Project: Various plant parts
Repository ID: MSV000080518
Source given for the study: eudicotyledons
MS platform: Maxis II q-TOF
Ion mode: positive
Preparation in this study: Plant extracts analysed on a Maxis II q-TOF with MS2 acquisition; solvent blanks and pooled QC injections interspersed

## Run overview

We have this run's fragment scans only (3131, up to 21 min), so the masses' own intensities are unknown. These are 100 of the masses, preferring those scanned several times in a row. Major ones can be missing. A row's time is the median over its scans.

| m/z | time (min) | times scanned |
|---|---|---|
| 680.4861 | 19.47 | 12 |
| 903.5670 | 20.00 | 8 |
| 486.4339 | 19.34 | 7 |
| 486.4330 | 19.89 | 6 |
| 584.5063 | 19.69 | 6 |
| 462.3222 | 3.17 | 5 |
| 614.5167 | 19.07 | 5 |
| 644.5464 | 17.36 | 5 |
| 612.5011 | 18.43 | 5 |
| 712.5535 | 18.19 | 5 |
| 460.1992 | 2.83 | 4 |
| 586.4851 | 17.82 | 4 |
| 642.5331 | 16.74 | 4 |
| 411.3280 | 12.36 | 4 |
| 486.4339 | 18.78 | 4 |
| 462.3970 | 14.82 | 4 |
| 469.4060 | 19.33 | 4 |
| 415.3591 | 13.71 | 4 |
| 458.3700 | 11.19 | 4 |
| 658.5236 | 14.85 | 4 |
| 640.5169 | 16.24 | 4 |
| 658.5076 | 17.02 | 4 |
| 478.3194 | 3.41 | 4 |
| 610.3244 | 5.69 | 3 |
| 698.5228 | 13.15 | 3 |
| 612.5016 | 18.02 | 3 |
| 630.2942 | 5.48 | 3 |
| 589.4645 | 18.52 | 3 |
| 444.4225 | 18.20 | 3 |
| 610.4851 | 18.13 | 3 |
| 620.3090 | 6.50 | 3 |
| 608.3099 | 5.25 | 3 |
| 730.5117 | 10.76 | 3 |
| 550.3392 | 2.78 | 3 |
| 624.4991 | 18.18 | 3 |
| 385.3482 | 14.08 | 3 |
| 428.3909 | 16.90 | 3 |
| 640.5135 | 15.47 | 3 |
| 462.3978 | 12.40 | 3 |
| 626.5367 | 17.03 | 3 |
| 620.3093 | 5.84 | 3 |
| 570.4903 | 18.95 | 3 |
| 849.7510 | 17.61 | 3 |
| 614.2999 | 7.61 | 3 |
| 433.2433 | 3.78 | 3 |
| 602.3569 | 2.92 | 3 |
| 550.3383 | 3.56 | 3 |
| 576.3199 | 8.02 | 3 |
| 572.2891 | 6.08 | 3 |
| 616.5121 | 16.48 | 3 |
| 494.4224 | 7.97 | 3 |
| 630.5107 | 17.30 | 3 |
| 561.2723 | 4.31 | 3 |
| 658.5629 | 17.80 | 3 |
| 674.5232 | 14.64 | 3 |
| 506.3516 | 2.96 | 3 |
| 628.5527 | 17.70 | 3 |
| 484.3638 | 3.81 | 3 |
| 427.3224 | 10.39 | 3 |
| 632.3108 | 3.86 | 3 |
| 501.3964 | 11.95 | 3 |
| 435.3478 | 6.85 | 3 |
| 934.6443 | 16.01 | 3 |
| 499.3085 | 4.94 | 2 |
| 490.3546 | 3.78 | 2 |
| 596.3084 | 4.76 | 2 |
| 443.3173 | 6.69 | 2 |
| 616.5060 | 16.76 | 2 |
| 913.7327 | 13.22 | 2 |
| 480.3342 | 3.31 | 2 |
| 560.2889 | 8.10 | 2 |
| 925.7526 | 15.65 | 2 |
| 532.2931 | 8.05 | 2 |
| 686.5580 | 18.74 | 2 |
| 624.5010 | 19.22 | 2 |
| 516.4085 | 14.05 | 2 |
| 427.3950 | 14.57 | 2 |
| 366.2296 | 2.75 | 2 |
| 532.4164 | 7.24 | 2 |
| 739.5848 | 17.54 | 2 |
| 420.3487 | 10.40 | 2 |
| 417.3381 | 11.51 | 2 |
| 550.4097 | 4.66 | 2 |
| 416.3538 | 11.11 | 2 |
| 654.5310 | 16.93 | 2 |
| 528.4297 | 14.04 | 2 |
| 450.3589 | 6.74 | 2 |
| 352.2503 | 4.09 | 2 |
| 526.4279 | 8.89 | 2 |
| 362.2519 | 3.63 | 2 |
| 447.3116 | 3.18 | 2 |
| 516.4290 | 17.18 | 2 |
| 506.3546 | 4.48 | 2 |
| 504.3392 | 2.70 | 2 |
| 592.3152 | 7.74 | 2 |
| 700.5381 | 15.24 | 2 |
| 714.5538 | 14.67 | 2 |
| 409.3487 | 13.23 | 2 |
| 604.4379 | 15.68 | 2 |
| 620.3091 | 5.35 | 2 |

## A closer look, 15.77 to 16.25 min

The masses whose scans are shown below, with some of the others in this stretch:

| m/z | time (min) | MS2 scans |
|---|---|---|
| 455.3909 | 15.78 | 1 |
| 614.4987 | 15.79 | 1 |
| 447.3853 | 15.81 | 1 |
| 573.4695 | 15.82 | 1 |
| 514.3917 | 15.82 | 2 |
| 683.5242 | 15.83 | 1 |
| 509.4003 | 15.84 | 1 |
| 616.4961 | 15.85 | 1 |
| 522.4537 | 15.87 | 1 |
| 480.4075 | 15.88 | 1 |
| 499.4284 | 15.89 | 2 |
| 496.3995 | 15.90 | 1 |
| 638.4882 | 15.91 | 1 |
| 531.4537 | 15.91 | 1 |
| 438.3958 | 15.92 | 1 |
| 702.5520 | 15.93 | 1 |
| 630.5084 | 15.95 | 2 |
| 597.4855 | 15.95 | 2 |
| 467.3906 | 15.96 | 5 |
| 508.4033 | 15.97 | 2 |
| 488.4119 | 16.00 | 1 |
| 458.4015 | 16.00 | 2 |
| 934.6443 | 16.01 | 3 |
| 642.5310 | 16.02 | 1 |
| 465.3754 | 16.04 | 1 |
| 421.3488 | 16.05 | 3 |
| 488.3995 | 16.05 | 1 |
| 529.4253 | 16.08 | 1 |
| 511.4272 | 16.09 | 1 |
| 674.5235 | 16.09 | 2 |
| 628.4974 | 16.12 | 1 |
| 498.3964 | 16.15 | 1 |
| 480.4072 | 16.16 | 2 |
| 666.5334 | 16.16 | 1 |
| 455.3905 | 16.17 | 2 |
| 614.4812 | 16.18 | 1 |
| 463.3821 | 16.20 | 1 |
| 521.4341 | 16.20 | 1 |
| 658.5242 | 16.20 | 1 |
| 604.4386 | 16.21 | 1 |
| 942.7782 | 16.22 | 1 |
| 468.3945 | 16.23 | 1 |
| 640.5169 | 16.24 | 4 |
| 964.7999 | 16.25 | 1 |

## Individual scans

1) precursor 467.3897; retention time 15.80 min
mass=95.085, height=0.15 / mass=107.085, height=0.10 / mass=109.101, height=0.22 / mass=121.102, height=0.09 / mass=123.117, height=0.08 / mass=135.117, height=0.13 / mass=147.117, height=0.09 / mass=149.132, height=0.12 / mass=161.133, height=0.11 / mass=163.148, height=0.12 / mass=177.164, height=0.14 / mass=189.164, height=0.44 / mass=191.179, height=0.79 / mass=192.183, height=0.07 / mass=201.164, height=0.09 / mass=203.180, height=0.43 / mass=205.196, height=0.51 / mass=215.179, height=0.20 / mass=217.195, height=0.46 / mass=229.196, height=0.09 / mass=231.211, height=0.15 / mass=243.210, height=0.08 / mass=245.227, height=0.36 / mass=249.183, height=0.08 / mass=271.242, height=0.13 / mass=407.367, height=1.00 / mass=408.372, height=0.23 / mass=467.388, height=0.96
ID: The ion is C32H51O2+. (p = 1.00). Class: Prenol lipids.
Peaks:
  467.388 = precursor
  407.367 = C30H47+ (loss of C2H4O2)
  271.242 = C20H31+
  245.227 = C18H29+
  243.210 = C18H27+
  231.211 = C17H27+
  229.196 = C17H25+
  217.195 = C16H25+
  215.179 = C16H23+
  205.196 = C15H25+
  201.164 = C15H21+
  177.164 = C13H21+
  147.117 = C11H15+
  109.101 = C8H13+
  107.085 = C8H11+
  95.085 = C7H11+

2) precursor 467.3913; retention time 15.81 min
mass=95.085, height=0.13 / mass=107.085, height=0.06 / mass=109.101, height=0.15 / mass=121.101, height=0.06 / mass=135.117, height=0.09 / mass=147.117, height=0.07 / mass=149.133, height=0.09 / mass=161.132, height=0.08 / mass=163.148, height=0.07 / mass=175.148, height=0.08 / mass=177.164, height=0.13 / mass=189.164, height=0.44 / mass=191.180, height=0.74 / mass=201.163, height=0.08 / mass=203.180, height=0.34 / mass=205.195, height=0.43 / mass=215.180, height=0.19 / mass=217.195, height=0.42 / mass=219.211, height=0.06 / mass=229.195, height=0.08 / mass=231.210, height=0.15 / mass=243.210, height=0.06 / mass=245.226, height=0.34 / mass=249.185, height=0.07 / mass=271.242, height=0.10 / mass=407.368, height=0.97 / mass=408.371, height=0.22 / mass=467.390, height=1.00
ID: The ion is C32H51O2+. (p = 1.00).
Peaks:
  467.390 = precursor
  407.368 = C30H47+ (loss of C2H4O2)
  271.242 = C20H31+
  249.185 = C16H25O2+
  245.226 = C18H29+
  243.210 = C18H27+
  231.210 = C17H27+
  229.195 = C17H25+
  219.211 = C16H27+
  217.195 = C16H25+
  215.180 = C16H23+
  205.195 = C15H25+
  201.163 = C15H21+
  177.164 = C13H21+
  147.117 = C11H15+
  109.101 = C8H13+
  107.085 = C8H11+
  95.085 = C7H11+

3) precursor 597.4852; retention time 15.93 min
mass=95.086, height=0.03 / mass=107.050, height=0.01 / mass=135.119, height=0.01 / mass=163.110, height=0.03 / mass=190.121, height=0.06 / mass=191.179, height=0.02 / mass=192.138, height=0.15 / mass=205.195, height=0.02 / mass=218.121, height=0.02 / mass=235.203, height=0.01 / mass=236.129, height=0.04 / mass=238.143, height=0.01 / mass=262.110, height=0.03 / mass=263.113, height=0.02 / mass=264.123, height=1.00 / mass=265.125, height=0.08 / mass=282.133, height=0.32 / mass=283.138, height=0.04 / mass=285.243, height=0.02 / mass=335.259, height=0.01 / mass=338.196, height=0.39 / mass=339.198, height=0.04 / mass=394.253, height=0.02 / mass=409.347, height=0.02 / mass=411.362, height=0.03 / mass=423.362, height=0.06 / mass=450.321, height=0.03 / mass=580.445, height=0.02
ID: Ion formula probably C34H65N2O6+. (p = 0.68).
Peaks:
  282.133 = C14H20NO5+
  264.123 = C14H18NO4+
  192.138 = C12H18NO+

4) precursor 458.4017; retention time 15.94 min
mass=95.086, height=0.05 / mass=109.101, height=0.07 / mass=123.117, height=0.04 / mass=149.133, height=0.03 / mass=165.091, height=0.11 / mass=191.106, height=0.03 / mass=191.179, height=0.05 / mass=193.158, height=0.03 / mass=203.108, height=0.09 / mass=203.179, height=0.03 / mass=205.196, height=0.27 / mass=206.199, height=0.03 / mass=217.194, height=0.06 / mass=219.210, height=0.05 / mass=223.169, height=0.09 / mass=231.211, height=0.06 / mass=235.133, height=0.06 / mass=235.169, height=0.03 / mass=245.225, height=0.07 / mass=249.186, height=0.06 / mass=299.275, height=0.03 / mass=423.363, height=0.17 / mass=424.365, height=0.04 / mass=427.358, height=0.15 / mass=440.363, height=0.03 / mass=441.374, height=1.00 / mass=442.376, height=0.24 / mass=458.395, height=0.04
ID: The ion is C30H52NO2+. (p = 0.99).
Peaks:
  458.395 = precursor
  441.374 = C30H49O2+ (loss of NH3)
  427.358 = C29H47O2+ (loss of CH5N)
  423.363 = C30H47O+ (loss of H2O + NH3)
  249.186 = C16H25O2+
  245.225 = C18H29+
  231.211 = C17H27+
  223.169 = C14H23O2+
  219.210 = C16H27+
  205.196 = C15H25+
  203.108 = C13H15O2+
  165.091 = C10H13O2+
  109.101 = C8H13+
  95.086 = C7H11+

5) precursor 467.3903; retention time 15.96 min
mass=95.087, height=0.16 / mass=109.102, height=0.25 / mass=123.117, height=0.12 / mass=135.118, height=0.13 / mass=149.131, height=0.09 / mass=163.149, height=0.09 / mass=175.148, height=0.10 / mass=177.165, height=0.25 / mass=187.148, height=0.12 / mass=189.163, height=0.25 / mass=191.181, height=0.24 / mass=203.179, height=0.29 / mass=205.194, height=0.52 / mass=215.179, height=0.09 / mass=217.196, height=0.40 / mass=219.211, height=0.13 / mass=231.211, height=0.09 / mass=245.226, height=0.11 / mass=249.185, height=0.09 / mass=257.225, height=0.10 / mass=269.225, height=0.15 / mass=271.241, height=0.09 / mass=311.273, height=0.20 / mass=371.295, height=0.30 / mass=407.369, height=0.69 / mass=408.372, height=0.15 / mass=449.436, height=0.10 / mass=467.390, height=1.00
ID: The ion is C32H51O2+. (p = 1.00). Class: Prenol lipids.
Peaks:
  467.390 = precursor
  407.369 = C30H47+ (loss of C2H4O2)
  371.295 = C25H39O2+ (loss of C7H12)
  311.273 = C23H35+
  271.241 = C20H31+
  269.225 = C20H29+
  257.225 = C19H29+
  249.185 = C16H25O2+
  245.226 = C18H29+
  231.211 = C17H27+
  219.211 = C16H27+
  217.196 = C16H25+
  215.179 = C16H23+
  205.194 = C15H25+
  187.148 = C14H19+
  109.102 = C8H13+

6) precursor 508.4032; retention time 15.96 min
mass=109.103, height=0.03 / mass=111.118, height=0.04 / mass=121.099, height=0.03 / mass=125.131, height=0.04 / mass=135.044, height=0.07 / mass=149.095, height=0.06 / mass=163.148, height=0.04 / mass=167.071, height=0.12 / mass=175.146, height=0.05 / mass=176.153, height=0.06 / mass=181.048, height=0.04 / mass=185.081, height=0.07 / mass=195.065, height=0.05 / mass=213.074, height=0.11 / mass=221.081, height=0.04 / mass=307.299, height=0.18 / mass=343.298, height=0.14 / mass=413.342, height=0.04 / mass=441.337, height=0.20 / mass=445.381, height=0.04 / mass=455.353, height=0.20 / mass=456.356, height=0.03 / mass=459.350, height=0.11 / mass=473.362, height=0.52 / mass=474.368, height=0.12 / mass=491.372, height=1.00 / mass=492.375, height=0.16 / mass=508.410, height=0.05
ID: Likely formula C30H50O5 ([M+NH4]+, ion C30H54NO5+). (p = 0.90).
Peaks:
  491.372 = C30H51O5+ (loss of NH3)
  473.362 = C30H49O4+ (loss of H2O + NH3)
  455.353 = C30H47O3+ (loss of 2 H2O + NH3)
  441.337 = C29H45O3+
  343.298 = C24H39O+
  307.299 = C21H39O+
  195.065 = C10H11O4+
  185.081 = C9H13O4+
  167.071 = C9H11O3+
  149.095 = C10H13O+
  135.044 = C8H7O2+

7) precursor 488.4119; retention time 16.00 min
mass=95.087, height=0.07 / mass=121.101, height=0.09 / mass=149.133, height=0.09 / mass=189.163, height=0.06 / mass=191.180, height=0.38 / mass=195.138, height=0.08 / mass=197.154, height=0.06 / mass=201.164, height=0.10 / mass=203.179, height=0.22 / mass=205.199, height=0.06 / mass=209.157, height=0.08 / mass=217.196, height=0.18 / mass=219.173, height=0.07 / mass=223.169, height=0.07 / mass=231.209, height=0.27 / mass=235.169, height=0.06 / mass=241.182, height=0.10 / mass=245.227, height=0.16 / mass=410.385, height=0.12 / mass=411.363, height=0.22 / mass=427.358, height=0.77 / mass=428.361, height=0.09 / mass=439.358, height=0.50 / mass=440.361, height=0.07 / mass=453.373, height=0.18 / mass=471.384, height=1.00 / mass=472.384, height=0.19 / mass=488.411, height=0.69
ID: Likely formula C31H50O3 ([M+NH4]+, ion C31H54NO3+). (p = 0.88).
Peaks:
  488.411 = precursor
  471.384 = C31H51O3+ (loss of NH3)
  453.373 = C31H49O2+ (loss of H2O + NH3)
  439.358 = C30H47O2+
  427.358 = C29H47O2+ (loss of C2H7NO)
  411.363 = C29H47O+ (loss of C2H7NO2)
  245.227 = C18H29+
  241.182 = C17H23N+•
  235.169 = C15H23O2+
  231.209 = C17H27+
  223.169 = C14H23O2+
  217.196 = C16H25+
  201.164 = C15H21+
  197.154 = C12H21O2+
  195.138 = C12H19O2+

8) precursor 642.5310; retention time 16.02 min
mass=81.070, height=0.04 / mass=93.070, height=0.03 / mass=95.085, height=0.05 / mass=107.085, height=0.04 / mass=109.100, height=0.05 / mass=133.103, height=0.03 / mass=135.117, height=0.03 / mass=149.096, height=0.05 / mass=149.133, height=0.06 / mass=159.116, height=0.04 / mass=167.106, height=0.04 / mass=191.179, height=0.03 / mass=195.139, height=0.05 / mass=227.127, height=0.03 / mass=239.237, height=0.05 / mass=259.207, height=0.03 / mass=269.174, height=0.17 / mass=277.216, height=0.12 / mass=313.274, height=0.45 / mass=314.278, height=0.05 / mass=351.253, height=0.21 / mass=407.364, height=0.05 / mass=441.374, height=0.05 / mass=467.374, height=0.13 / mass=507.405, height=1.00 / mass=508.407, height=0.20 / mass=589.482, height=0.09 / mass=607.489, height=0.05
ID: Likely formula C37H68O7 ([M+NH4]+, ion C37H72NO7+).

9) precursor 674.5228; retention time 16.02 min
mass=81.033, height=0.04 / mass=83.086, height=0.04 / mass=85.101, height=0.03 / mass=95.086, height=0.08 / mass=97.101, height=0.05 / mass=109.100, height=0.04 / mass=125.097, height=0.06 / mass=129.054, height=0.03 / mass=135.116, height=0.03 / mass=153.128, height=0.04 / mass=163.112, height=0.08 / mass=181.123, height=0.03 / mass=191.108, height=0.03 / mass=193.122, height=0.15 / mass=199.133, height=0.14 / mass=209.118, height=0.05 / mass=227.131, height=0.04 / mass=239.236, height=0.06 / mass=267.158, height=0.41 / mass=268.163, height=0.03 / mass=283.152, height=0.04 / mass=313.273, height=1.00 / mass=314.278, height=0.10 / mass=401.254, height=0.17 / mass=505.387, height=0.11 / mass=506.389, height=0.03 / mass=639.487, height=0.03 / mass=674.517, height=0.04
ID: Likely formula C37H68O9 ([M+NH4]+, ion C37H72NO9+). (p = 0.92).
Peaks:
  674.517 = precursor
  401.254 = C21H37O7+
  313.273 = C19H37O3+
  267.158 = C15H23O4+
  239.236 = C16H31O+
  209.118 = C12H17O3+
  199.133 = C11H19O3+
  193.122 = C12H17O2+
  163.112 = C11H15O+
  153.128 = C10H17O+
  125.097 = C8H13O+
  97.101 = C7H13+
  95.086 = C7H11+
  83.086 = C6H11+

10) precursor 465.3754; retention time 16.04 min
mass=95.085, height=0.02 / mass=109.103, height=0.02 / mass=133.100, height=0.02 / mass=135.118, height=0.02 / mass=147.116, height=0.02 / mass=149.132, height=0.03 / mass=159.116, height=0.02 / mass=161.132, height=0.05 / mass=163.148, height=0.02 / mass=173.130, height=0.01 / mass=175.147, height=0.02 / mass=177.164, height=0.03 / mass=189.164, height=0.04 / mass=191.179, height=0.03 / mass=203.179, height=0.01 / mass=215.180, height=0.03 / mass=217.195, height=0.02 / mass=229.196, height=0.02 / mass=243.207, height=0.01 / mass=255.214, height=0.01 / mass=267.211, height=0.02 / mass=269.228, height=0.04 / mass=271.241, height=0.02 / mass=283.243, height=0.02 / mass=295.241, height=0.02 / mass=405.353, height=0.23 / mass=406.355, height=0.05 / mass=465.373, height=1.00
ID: The ion is C32H49O2+. (p = 0.99).
Peaks:
  465.373 = precursor
  405.353 = C30H45+ (loss of C2H4O2)
  295.241 = C22H31+
  283.243 = C21H31+
  271.241 = C20H31+
  267.211 = C20H27+
  229.196 = C17H25+
  217.195 = C16H25+
  215.180 = C16H23+
  177.164 = C13H21+
  159.116 = C12H15+
  95.085 = C7H11+

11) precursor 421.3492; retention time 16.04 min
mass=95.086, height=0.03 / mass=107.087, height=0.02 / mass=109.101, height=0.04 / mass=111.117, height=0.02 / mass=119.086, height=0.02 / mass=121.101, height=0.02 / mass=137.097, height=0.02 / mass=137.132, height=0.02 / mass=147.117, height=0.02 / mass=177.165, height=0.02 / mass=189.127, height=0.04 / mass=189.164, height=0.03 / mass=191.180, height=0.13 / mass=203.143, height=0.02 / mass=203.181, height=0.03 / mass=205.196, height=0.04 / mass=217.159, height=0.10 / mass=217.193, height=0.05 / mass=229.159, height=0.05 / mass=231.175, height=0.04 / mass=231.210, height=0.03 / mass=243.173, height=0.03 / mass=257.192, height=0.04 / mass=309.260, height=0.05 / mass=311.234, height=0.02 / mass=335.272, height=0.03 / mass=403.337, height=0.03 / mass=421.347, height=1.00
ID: The ion is C30H45O+. (p = 1.00).
Peaks:
  421.347 = precursor
  403.337 = C30H43+ (loss of H2O)
  335.272 = C25H35+ (loss of C5H10O)
  231.210 = C17H27+
  231.175 = C16H23O+
  229.159 = C16H21O+
  217.159 = C15H21O+
  203.143 = C14H19O+
  189.127 = C13H17O+
  147.117 = C11H15+
  137.132 = C10H17+
  119.086 = C9H11+
  111.117 = C8H15+
  109.101 = C8H13+
  107.087 = C8H11+
  95.086 = C7H11+

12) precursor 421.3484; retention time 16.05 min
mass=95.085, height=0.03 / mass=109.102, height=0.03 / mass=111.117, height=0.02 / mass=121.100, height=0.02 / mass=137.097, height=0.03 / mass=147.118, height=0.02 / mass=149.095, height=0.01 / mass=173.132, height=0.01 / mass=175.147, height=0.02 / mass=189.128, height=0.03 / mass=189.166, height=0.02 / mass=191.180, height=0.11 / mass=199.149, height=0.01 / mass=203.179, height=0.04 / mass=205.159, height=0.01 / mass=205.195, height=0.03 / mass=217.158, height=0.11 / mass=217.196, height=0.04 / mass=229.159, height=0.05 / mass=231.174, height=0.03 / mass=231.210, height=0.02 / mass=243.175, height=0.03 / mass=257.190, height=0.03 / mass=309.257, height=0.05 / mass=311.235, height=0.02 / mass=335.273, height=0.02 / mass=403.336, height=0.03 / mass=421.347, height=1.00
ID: The ion is C30H45O+. (p = 1.00).
Peaks:
  421.347 = precursor
  403.336 = C30H43+ (loss of H2O)
  335.273 = C25H35+ (loss of C5H10O)
  311.235 = C22H31O+
  309.257 = C23H33+
  257.190 = C18H25O+
  243.175 = C17H23O+
  231.210 = C17H27+
  231.174 = C16H23O+
  229.159 = C16H21O+
  217.196 = C16H25+
  217.158 = C15H21O+
  205.195 = C15H25+
  205.159 = C14H21O+
  199.149 = C15H19+
  189.128 = C13H17O+
  173.132 = C13H17+
  149.095 = C10H13O+
  137.097 = C9H13O+
  111.117 = C8H15+
  109.102 = C8H13+
  95.085 = C7H11+

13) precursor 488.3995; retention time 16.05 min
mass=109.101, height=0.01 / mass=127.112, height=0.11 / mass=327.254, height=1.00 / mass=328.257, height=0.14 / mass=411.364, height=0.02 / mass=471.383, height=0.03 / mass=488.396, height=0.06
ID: Ion formula probably C27H54NO6+.
Peaks:
  488.396 = precursor
  327.254 = C19H35O4+
  127.112 = C8H15O+

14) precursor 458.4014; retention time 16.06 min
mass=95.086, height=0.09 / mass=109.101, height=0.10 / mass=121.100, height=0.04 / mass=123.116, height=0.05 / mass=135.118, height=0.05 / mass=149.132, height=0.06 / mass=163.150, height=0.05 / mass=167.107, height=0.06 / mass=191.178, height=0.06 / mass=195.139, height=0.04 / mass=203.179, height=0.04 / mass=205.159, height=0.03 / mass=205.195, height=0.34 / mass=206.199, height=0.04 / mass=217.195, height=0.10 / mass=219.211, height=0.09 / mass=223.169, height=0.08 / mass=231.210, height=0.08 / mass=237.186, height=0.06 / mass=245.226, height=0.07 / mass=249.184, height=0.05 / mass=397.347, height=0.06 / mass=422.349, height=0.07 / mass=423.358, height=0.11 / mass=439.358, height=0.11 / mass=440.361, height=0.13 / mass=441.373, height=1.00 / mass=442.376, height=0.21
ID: The ion is C30H52NO2+. (p = 0.99).
Peaks:
  441.373 = C30H49O2+ (loss of NH3)
  397.347 = C28H45O+ (loss of C2H7NO)
  249.184 = C16H25O2+
  245.226 = C18H29+
  237.186 = C15H25O2+
  231.210 = C17H27+
  223.169 = C14H23O2+
  219.211 = C16H27+
  217.195 = C16H25+
  205.195 = C15H25+
  167.107 = C10H15O2+
  109.101 = C8H13+
  95.086 = C7H11+

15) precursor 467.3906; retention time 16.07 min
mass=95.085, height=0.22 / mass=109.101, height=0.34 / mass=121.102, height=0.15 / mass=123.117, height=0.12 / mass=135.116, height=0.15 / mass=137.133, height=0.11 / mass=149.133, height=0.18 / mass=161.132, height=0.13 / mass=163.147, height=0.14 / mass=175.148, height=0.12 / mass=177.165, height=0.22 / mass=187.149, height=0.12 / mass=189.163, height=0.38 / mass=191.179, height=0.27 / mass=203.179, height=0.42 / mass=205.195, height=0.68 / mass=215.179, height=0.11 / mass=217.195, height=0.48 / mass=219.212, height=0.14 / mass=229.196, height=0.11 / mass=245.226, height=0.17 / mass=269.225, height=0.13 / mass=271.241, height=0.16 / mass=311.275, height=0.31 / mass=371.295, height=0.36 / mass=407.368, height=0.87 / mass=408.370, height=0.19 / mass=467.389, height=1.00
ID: The ion is C32H51O2+. (p = 1.00).
Peaks:
  467.389 = precursor
  407.368 = C30H47+ (loss of C2H4O2)
  371.295 = C25H39O2+ (loss of C7H12)
  311.275 = C23H35+
  271.241 = C20H31+
  269.225 = C20H29+
  245.226 = C18H29+
  229.196 = C17H25+
  219.212 = C16H27+
  217.195 = C16H25+
  215.179 = C16H23+
  205.195 = C15H25+
  187.149 = C14H19+
  137.133 = C10H17+
  109.101 = C8H13+
  95.085 = C7H11+

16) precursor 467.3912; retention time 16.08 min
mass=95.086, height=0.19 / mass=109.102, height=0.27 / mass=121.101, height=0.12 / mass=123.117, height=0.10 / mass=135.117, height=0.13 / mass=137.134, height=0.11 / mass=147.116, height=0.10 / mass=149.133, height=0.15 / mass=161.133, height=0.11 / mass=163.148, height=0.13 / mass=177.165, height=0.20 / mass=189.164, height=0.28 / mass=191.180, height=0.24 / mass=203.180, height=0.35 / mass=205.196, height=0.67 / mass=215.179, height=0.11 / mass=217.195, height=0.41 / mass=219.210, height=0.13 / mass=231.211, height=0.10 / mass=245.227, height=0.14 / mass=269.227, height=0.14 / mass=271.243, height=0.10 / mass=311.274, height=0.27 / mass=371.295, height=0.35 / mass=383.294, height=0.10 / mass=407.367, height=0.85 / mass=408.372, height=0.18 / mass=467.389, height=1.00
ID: The ion is C32H51O2+. (p = 1.00).
Peaks:
  467.389 = precursor
  407.367 = C30H47+ (loss of C2H4O2)
  383.294 = C26H39O2+ (loss of C6H12)
  371.295 = C25H39O2+ (loss of C7H12)
  311.274 = C23H35+
  271.243 = C20H31+
  269.227 = C20H29+
  245.227 = C18H29+
  231.211 = C17H27+
  219.210 = C16H27+
  217.195 = C16H25+
  215.179 = C16H23+
  205.196 = C15H25+
  177.165 = C13H21+
  147.116 = C11H15+
  109.102 = C8H13+
  95.086 = C7H11+

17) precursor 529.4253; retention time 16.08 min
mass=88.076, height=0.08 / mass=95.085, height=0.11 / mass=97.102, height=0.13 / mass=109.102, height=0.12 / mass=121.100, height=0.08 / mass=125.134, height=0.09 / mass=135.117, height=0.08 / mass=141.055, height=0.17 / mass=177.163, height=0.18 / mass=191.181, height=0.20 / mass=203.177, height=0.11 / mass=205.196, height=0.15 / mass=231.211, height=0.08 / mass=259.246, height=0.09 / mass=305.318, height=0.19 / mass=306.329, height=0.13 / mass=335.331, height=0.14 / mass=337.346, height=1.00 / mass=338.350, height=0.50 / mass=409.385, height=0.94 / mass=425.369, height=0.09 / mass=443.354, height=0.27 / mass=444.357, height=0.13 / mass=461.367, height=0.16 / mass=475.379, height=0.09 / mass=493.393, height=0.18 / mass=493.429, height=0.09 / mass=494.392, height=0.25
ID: Ion formula probably C34H57O4+. (p = 0.54).
Peaks:
  475.379 = C30H51O4+ (loss of C4H6)
  443.354 = C29H47O3+ (loss of C5H10O)
  409.385 = C30H49+
  337.346 = C23H45O+
  335.331 = C23H43O+
  231.211 = C17H27+
  177.163 = C13H21+
  141.055 = C7H9O3+
  109.102 = C8H13+
  97.102 = C7H13+
  95.085 = C7H11+

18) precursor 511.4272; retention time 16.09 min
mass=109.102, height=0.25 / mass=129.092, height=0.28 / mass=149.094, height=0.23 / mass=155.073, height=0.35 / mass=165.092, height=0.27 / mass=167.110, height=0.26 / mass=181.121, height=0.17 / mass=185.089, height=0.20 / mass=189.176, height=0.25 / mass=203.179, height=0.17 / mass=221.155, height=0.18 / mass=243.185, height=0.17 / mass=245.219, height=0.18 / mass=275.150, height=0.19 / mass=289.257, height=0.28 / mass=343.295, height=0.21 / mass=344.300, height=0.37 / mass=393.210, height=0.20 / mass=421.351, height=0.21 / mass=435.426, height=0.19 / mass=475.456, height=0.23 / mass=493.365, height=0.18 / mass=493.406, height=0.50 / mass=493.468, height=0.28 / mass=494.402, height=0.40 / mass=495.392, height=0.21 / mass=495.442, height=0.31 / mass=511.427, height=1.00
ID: Small ions: 165.092 C10H13O2+, 129.092 C7H13O2+, 109.102 C8H13+.

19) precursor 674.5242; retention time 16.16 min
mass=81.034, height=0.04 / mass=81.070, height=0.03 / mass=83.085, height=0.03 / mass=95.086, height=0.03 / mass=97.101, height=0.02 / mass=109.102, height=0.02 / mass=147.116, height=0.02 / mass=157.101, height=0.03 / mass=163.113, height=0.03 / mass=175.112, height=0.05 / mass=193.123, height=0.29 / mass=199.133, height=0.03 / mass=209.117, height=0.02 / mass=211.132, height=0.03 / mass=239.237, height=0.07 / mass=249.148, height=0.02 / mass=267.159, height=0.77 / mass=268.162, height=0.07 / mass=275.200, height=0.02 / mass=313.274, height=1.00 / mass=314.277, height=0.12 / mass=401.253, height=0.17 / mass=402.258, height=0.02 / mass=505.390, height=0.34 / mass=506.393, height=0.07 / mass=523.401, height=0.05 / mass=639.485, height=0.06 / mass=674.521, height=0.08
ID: Likely formula C37H68O9 ([M+NH4]+, ion C37H72NO9+). (p = 0.92).
Peaks:
  674.521 = precursor
  639.485 = C37H67O8+ (loss of H2O + NH3)
  401.253 = C21H37O7+
  313.274 = C19H37O3+
  267.159 = C15H23O4+
  239.237 = C16H31O+
  193.123 = C12H17O2+
  175.112 = C12H15O+

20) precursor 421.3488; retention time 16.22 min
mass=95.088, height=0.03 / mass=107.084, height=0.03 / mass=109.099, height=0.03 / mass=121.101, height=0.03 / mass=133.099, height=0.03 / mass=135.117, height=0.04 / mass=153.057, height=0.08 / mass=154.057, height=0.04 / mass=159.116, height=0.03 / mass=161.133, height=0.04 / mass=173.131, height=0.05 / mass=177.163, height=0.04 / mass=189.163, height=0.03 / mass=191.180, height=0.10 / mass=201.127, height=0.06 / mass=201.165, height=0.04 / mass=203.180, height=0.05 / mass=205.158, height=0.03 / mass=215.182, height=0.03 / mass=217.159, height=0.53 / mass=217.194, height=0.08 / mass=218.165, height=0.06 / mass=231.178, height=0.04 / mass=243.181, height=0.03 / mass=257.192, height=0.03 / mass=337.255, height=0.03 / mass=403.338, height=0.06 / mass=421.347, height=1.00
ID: The ion is C30H45O+. (p = 0.98).
Peaks:
  421.347 = precursor
  403.338 = C30H43+ (loss of H2O)
  217.194 = C16H25+
  217.159 = C15H21O+
  205.158 = C14H21O+
  201.165 = C15H21+
  201.127 = C14H17O+
  177.163 = C13H21+

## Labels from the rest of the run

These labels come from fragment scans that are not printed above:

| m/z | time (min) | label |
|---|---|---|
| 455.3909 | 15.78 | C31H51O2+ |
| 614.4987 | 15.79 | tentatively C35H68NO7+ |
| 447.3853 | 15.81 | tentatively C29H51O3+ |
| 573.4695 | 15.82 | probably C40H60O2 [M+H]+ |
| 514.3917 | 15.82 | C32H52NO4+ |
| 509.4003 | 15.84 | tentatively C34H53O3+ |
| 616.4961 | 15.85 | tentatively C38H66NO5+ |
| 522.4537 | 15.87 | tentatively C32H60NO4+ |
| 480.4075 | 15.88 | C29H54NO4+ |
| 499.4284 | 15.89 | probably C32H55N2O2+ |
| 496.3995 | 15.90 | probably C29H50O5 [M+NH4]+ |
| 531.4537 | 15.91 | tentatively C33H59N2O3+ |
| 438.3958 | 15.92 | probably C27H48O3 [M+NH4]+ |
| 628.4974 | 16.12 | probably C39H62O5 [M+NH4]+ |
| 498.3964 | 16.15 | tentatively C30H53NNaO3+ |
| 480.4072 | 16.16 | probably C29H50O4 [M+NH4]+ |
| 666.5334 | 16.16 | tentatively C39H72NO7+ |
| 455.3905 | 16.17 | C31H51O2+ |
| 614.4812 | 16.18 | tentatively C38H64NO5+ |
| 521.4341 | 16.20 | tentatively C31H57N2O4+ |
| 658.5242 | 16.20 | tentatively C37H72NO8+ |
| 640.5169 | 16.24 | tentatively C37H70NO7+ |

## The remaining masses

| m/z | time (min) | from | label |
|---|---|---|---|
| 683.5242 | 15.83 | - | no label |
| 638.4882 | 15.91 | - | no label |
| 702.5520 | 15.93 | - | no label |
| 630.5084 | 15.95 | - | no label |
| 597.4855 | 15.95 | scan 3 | tentatively C34H65N2O6+ |
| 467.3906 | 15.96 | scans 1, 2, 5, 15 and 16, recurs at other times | C32H51O2+ (perhaps background, or a peak's tail) |
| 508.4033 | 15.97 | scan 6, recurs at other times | probably C30H50O5 [M+NH4]+ (perhaps background, or a peak's tail) |
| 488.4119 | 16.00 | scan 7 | probably C31H50O3 [M+NH4]+ |
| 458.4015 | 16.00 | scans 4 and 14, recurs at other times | C30H52NO2+ (perhaps background, or a peak's tail) |
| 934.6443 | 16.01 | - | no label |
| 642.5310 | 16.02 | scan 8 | probably C37H68O7 [M+NH4]+ |
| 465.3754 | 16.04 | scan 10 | C32H49O2+ |
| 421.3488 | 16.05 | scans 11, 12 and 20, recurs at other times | C30H45O+ (perhaps background, or a peak's tail) |
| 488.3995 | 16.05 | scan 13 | tentatively C27H54NO6+ |
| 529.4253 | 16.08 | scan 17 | tentatively C34H57O4+ |
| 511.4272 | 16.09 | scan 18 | no label |
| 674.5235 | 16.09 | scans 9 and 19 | probably C37H68O9 [M+NH4]+ |
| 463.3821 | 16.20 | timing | probably [M+H]+ of the molecule that gives 480.4072 (C29H50O4) |
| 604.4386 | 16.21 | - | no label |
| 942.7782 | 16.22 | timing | probably [2M+NH4]+ of the molecule that gives 480.4072 (C29H50O4) |
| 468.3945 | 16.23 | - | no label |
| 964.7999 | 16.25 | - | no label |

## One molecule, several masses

- At 16.16 min, 3 masses probably come from one molecule, C29H50O4: 480.4072 [M+NH4]+, 463.3821 [M+H]+ and 942.7782 [2M+NH4]+.